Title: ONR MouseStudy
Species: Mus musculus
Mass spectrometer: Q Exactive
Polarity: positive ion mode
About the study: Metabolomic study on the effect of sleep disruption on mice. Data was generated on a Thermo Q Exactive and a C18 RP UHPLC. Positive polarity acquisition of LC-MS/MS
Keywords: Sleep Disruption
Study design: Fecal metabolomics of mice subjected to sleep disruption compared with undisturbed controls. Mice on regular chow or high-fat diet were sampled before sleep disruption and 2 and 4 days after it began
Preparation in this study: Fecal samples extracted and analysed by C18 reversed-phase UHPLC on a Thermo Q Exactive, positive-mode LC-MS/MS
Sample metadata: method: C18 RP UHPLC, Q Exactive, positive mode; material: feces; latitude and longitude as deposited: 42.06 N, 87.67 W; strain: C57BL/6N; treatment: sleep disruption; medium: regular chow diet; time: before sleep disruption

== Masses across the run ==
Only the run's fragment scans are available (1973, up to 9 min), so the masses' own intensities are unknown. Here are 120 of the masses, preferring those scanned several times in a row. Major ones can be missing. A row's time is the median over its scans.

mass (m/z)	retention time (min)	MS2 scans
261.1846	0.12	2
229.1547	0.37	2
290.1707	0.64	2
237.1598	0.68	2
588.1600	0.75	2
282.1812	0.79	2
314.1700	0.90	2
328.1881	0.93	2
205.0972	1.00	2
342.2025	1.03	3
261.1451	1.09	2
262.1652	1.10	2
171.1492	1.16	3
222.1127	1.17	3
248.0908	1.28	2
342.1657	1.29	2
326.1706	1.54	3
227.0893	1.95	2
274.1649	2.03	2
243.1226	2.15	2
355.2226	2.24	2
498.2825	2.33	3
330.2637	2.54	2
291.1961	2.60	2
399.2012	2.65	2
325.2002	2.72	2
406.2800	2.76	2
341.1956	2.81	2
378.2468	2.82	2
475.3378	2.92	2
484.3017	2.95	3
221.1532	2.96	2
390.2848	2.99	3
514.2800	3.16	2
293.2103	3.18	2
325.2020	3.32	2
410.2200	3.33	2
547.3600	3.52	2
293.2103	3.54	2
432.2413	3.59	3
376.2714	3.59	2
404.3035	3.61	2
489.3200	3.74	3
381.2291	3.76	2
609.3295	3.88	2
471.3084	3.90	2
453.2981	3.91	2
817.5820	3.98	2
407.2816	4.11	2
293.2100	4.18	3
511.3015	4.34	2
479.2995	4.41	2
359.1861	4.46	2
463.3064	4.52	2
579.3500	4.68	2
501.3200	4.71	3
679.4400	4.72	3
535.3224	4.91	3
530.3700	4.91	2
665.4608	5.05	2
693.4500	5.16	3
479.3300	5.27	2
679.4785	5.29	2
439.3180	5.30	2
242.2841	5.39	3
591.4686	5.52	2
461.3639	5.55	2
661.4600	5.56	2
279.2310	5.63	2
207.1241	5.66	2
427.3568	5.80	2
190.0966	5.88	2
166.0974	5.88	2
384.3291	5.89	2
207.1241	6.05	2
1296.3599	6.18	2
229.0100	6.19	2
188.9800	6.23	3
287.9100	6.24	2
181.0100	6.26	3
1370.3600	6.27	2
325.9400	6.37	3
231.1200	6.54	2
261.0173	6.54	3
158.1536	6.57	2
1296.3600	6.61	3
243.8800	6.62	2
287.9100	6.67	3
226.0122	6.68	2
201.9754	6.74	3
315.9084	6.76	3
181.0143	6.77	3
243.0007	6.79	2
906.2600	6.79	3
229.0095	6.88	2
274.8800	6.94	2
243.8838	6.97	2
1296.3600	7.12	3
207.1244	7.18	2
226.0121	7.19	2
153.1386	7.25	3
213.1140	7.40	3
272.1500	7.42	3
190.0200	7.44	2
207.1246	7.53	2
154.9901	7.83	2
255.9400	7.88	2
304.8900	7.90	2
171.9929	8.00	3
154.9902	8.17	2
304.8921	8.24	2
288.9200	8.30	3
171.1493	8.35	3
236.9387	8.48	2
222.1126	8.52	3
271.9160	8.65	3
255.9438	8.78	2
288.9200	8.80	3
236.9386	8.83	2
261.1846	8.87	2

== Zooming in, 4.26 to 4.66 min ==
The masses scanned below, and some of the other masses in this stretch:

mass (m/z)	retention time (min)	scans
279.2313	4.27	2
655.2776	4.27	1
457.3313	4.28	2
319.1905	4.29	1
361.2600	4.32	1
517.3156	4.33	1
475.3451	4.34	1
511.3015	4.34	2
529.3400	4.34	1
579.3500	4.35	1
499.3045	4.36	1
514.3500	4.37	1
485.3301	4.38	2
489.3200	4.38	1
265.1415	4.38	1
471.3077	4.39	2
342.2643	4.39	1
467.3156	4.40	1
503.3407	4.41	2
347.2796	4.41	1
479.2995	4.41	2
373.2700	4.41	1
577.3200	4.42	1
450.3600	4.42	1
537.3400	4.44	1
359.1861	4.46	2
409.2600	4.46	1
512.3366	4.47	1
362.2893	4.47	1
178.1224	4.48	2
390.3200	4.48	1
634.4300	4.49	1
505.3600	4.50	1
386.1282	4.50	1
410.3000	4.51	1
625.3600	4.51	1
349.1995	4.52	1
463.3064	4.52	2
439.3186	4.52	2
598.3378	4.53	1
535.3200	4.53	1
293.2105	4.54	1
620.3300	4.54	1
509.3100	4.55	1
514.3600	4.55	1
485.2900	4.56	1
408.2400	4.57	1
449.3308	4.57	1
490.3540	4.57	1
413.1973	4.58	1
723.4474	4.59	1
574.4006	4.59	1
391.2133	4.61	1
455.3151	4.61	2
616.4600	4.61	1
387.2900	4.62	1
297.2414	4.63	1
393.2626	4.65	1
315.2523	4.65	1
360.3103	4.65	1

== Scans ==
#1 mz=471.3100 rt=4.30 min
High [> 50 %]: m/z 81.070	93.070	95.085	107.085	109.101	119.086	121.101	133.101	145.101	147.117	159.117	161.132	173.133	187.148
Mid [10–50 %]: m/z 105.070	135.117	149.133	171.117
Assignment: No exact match. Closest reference: a known compound, CC1(C(=O)O)CCC2(C)CCC3(C)C(=C2C1)CC(=O)C1C2(C)CCC(=O)C(C)(C)C2CCC13C ([M+H]+ 469.3312), shifted by +1.9793 (+O -CH2). Likely C29H42O5, observed as [M+H]+. The link is tentative.

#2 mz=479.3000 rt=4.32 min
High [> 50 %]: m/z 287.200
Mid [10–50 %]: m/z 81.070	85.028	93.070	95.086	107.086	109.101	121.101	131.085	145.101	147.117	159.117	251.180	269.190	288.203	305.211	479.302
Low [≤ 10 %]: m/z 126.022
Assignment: Likely formula C27H42O7 ([M+H]+, ion C27H43O7+). Likely class: Steroids and steroid derivatives.

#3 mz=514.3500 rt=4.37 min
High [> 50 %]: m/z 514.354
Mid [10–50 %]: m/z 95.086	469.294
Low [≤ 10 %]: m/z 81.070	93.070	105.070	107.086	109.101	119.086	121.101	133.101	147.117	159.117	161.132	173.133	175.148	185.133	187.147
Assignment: Tentative formulas, best first: C31H48NO5+, score 0.23. Precursor loses C2H7N to 469.294. Small ions: 119.086 C9H11+, 107.086 C8H11+, 95.086 C7H11+, 93.070 C7H9+, 81.070 C6H9+.

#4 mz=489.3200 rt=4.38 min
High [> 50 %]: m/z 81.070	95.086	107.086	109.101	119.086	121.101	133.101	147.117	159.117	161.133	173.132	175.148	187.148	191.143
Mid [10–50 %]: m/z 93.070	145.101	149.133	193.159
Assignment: Likely formula C29H44O6 ([M+H]+, ion C29H45O6+).
Ranked candidates for C29H44O6 [M+H]+: CC1(C)CCC2(C(=O)O)CCC3=C(CCC4C3(C)CCC3C4(C)CC(O)C(O)C3(C)C(=O)O)C2C1: 16%; other: 84%

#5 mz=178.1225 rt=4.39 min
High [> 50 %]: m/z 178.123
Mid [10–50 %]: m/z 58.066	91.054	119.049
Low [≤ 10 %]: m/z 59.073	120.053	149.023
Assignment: The ion is C11H16NO+. Likely class: Benzene and substituted derivatives.
Ranked candidates for C11H16NO [M]+: (3-formylphenyl)methyl-trimethylazanium, C[N+](C)(C)Cc1cccc(C=O)c1: 34%; (2-formylphenyl)methyl-trimethylazanium, C[N+](C)(C)Cc1ccccc1C=O: 27%; trimethyl(phenacyl)azanium, C[N+](C)(C)CC(=O)c1ccccc1: 16%; (4-formylphenyl)methyl-trimethylazanium, C[N+](C)(C)Cc1ccc(C=O)cc1: 4%; other: 19%

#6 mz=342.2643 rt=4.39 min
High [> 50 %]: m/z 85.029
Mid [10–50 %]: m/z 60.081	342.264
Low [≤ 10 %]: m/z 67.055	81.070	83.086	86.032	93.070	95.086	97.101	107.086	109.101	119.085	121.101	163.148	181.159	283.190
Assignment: Lipid: CAR 12:1 (C19H35NO4, [M+H]+). The chain is known only by its carbons and double bonds.

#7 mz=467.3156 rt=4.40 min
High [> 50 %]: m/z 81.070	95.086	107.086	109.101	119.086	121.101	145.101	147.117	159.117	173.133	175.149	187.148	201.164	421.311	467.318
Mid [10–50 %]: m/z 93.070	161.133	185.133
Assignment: Level 3: related to the [M+H-H2O]+ ion of enoxolone, CC1(C(=O)O)CCC2(C)CCC3(C)C(=CC(=O)C4C5(C)CCC(O)C(C)(C)C5CCC43C)C2C1, with +O -H2 (+13.9793 Da). Ion formula C30H43O4+. Suggests CH2 oxidized to a carbonyl. The scaffold is a hypothesis.

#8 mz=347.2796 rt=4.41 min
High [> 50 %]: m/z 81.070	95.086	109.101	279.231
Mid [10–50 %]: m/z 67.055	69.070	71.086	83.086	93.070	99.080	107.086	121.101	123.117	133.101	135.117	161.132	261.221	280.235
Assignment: Likely formula C19H38O5 ([M+H]+, ion C19H39O5+). Likely class: Fatty Acyls.
Ranked candidates for C19H38O5 [M+H]+: methyl 9,10,18-trihydroxyoctadecanoate, COC(=O)CCCCCCCC(O)C(O)CCCCCCCCO: 4%; 9,18-dihydroxy-10-methoxyoctadecanoic acid, COC(CCCCCCCCO)C(O)CCCCCCCC(=O)O: 4%; 10,18-dihydroxy-9-methoxyoctadecanoic acid, COC(CCCCCCCC(=O)O)C(O)CCCCCCCCO: 4%; other: 88%

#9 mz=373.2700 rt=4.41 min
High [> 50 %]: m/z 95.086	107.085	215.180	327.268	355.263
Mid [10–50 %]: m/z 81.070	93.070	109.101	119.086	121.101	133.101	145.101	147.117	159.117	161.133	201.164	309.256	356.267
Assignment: Ion formula probably C24H37O3+.

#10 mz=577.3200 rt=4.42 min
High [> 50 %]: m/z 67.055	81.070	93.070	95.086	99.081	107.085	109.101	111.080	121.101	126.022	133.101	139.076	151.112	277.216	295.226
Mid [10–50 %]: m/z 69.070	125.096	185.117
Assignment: Small ions: 109.101 C8H13+, 95.086 C7H11+, 93.070 C7H9+, 81.070 C6H9+, 67.055 C5H7+.

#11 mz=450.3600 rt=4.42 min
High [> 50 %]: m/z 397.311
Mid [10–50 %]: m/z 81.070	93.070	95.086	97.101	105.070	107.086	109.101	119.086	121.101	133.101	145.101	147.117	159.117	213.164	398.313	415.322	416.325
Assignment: Likely formula C27H44O4 ([M+NH4]+, ion C27H48NO4+). Likely class: Steroids and steroid derivatives.

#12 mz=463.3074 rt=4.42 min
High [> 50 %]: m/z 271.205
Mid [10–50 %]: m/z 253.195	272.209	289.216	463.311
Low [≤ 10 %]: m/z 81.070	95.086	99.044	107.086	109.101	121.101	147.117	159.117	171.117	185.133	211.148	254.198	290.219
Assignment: Likely formula C27H42O6 ([M+H]+, ion C27H43O6+).

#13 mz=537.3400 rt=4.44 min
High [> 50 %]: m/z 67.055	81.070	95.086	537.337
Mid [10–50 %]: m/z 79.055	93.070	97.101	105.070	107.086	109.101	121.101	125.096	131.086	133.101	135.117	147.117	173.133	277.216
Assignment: Small ions: 109.101 C8H13+, 95.086 C7H11+, 93.070 C7H9+, 81.070 C6H9+, 67.055 C5H7+.

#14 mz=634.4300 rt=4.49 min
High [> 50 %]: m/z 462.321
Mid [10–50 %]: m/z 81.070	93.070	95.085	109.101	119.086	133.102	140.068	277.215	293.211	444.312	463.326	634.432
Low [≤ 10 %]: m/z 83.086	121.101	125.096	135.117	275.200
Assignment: Tentative formulas, best first: C36H60NO8+, score 0.47. Small ions: 119.086 C9H11+, 109.101 C8H13+, 95.085 C7H11+, 93.070 C7H9+, 81.070 C6H9+.

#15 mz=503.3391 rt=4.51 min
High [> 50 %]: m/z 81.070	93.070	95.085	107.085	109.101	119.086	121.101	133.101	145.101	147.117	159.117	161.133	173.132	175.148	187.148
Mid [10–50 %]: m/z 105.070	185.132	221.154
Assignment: The ion is C30H47O6+.

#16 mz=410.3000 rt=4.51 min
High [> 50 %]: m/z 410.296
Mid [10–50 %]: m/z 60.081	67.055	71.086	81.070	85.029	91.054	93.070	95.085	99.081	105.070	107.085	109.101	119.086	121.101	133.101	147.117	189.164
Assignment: Tentative formulas, best first: C22H40N3O4+, score 0.40. Small ions: 109.101 C8H13+, 107.085 C8H11+, 95.085 C7H11+, 81.070 C6H9+, 67.055 C5H7+.

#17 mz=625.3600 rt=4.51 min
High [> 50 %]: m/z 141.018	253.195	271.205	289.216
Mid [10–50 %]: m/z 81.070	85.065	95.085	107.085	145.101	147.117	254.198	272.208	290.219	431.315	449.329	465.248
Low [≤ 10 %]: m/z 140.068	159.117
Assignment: Likely formula C33H52O11 ([M+H]+, ion C33H53O11+). Likely class: Steroids and steroid derivatives.

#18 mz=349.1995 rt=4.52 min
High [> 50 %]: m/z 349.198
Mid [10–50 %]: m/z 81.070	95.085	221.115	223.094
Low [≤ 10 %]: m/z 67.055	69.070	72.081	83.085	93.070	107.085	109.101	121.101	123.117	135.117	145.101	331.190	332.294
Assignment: Likely formula C18H30O5 ([M+Na]+, ion C18H30NaO5+).

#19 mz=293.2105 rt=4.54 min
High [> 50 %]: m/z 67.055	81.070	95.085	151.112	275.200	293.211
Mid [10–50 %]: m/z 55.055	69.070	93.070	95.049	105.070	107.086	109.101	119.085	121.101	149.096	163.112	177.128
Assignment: The ion is C18H29O3+.

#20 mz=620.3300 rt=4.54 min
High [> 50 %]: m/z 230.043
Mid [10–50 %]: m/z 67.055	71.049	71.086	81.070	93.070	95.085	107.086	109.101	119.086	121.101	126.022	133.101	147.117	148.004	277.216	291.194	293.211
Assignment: Small ions: 107.086 C8H11+, 95.085 C7H11+, 93.070 C7H9+, 81.070 C6H9+, 67.055 C5H7+.

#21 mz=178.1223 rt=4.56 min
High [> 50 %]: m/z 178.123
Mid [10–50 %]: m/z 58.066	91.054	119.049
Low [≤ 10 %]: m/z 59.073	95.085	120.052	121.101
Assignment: The ion is C11H16NO+.
Ranked candidates for C11H16NO [M]+: (3-formylphenyl)methyl-trimethylazanium, C[N+](C)(C)Cc1cccc(C=O)c1: 34%; (2-formylphenyl)methyl-trimethylazanium, C[N+](C)(C)Cc1ccccc1C=O: 27%; trimethyl(phenacyl)azanium, C[N+](C)(C)CC(=O)c1ccccc1: 16%; (4-formylphenyl)methyl-trimethylazanium, C[N+](C)(C)Cc1ccc(C=O)cc1: 4%; other: 19%

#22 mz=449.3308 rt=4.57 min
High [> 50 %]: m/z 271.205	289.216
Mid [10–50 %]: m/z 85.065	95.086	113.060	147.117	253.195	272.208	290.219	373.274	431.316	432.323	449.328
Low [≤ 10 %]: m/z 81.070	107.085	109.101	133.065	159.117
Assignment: Small ions: 159.117 C12H15+, 147.117 C11H15+, 95.086 C7H11+, 85.065 C5H9O+, 81.070 C6H9+.

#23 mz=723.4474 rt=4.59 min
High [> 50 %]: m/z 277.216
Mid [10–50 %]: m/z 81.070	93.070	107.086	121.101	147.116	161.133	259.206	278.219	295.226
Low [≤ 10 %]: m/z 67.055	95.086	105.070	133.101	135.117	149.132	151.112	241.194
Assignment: Tentative formulas, best first: C43H63O9+, score 0.19. Small ions: 161.133 C12H17+, 147.116 C11H15+, 107.086 C8H11+, 93.070 C7H9+, 81.070 C6H9+.

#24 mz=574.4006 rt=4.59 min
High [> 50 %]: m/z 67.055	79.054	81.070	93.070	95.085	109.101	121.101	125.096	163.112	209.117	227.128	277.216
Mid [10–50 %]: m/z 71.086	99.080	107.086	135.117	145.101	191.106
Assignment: Tentative formulas, best first: C34H57NO4P+, score 0.18. Small ions: 109.101 C8H13+, 95.085 C7H11+, 93.070 C7H9+, 81.070 C6H9+, 67.055 C5H7+.

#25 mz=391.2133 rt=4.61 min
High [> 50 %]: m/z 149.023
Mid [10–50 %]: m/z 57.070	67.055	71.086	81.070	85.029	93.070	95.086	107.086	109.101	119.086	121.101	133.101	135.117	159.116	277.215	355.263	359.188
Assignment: Tentative formulas, best first: C22H31O6+, score 0.14. Precursor loses CH4O to 359.188. Small ions: 95.086 C7H11+, 85.029 C4H5O2+, 81.070 C6H9+, 71.086 C5H11+, 67.055 C5H7+.

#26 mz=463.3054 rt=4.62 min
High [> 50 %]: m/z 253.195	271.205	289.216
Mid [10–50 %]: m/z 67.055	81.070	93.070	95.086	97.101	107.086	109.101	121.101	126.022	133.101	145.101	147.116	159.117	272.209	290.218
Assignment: Likely formula C27H42O6 ([M+H]+, ion C27H43O6+).

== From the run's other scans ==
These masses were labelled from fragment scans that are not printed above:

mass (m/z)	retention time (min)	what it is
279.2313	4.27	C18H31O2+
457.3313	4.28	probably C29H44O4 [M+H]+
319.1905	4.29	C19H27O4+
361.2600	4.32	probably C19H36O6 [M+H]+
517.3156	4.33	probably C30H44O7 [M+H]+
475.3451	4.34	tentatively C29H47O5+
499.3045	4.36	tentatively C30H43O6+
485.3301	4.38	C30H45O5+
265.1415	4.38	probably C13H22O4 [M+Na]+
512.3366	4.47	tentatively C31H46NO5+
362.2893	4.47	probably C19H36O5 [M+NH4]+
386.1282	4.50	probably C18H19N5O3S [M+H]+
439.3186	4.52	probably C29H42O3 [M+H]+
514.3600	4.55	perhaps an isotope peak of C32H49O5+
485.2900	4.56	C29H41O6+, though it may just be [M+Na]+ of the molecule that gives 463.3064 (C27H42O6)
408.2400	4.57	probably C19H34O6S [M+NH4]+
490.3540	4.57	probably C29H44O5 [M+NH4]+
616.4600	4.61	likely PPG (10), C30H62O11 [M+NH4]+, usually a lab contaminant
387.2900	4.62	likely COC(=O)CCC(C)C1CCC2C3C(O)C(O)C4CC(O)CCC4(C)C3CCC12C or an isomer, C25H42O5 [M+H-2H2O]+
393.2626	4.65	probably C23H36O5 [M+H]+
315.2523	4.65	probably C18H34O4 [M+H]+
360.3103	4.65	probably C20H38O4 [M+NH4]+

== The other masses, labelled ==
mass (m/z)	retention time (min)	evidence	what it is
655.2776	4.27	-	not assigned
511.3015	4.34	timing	probably [M+Na]+ of the molecule that gives 489.3200 (C29H44O6)
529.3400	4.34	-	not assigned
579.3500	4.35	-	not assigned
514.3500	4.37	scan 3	not assigned
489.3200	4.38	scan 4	probably C29H44O6 [M+H]+
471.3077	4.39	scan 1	probably C29H42O5 [M+H]+
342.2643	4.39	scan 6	CAR 12:1, C19H35NO4 [M+H]+
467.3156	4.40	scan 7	C30H43O4+
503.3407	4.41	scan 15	C30H47O6+
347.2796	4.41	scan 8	probably C19H38O5 [M+H]+
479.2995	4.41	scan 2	probably C27H42O7 [M+H]+
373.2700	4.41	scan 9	tentatively C24H37O3+
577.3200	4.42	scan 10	not assigned
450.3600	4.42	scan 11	probably C27H44O4 [M+NH4]+
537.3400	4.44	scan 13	not assigned
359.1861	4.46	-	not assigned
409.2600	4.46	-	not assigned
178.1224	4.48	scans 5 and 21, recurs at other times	C11H16NO+ (perhaps background, or a peak's tail)
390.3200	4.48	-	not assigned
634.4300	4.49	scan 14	not assigned
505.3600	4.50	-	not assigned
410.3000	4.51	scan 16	not assigned
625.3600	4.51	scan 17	probably C33H52O11 [M+H]+
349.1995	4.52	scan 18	probably C18H30O5 [M+Na]+
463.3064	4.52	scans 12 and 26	probably C27H42O6 [M+H]+
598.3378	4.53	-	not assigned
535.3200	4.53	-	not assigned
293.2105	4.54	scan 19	C18H29O3+
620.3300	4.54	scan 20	not assigned
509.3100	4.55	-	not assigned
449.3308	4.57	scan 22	not assigned
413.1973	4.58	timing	probably [M+Na]+ of the molecule that gives 408.2400 (C19H34O6S)
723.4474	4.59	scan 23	not assigned
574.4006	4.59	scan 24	not assigned
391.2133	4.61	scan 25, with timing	probably [M+H]+ of the molecule that gives 408.2400 (C19H34O6S)
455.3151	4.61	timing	probably [M+H-H2O]+ of the molecule that gives 490.3540 (C29H44O5)
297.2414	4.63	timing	probably [M+H-H2O]+ of the molecule that gives 315.2523 (C18H34O4)

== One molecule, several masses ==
- At 4.38 min, 2 masses probably come from one molecule, C29H44O6: 489.3200 [M+H]+ and 511.3015 [M+Na]+.
- At 4.57 min, 3 masses probably come from one molecule, C19H34O6S: 408.2400 [M+NH4]+, 391.2133 [M+H]+ and 413.1973 [M+Na]+.
- At 4.57 min, 2 masses probably come from one molecule, C29H44O5: 490.3540 [M+NH4]+ and 455.3151 [M+H-H2O]+.
- At 4.65 min, 2 masses probably come from one molecule, C18H34O4: 315.2523 [M+H]+ and 297.2414 [M+H-H2O]+.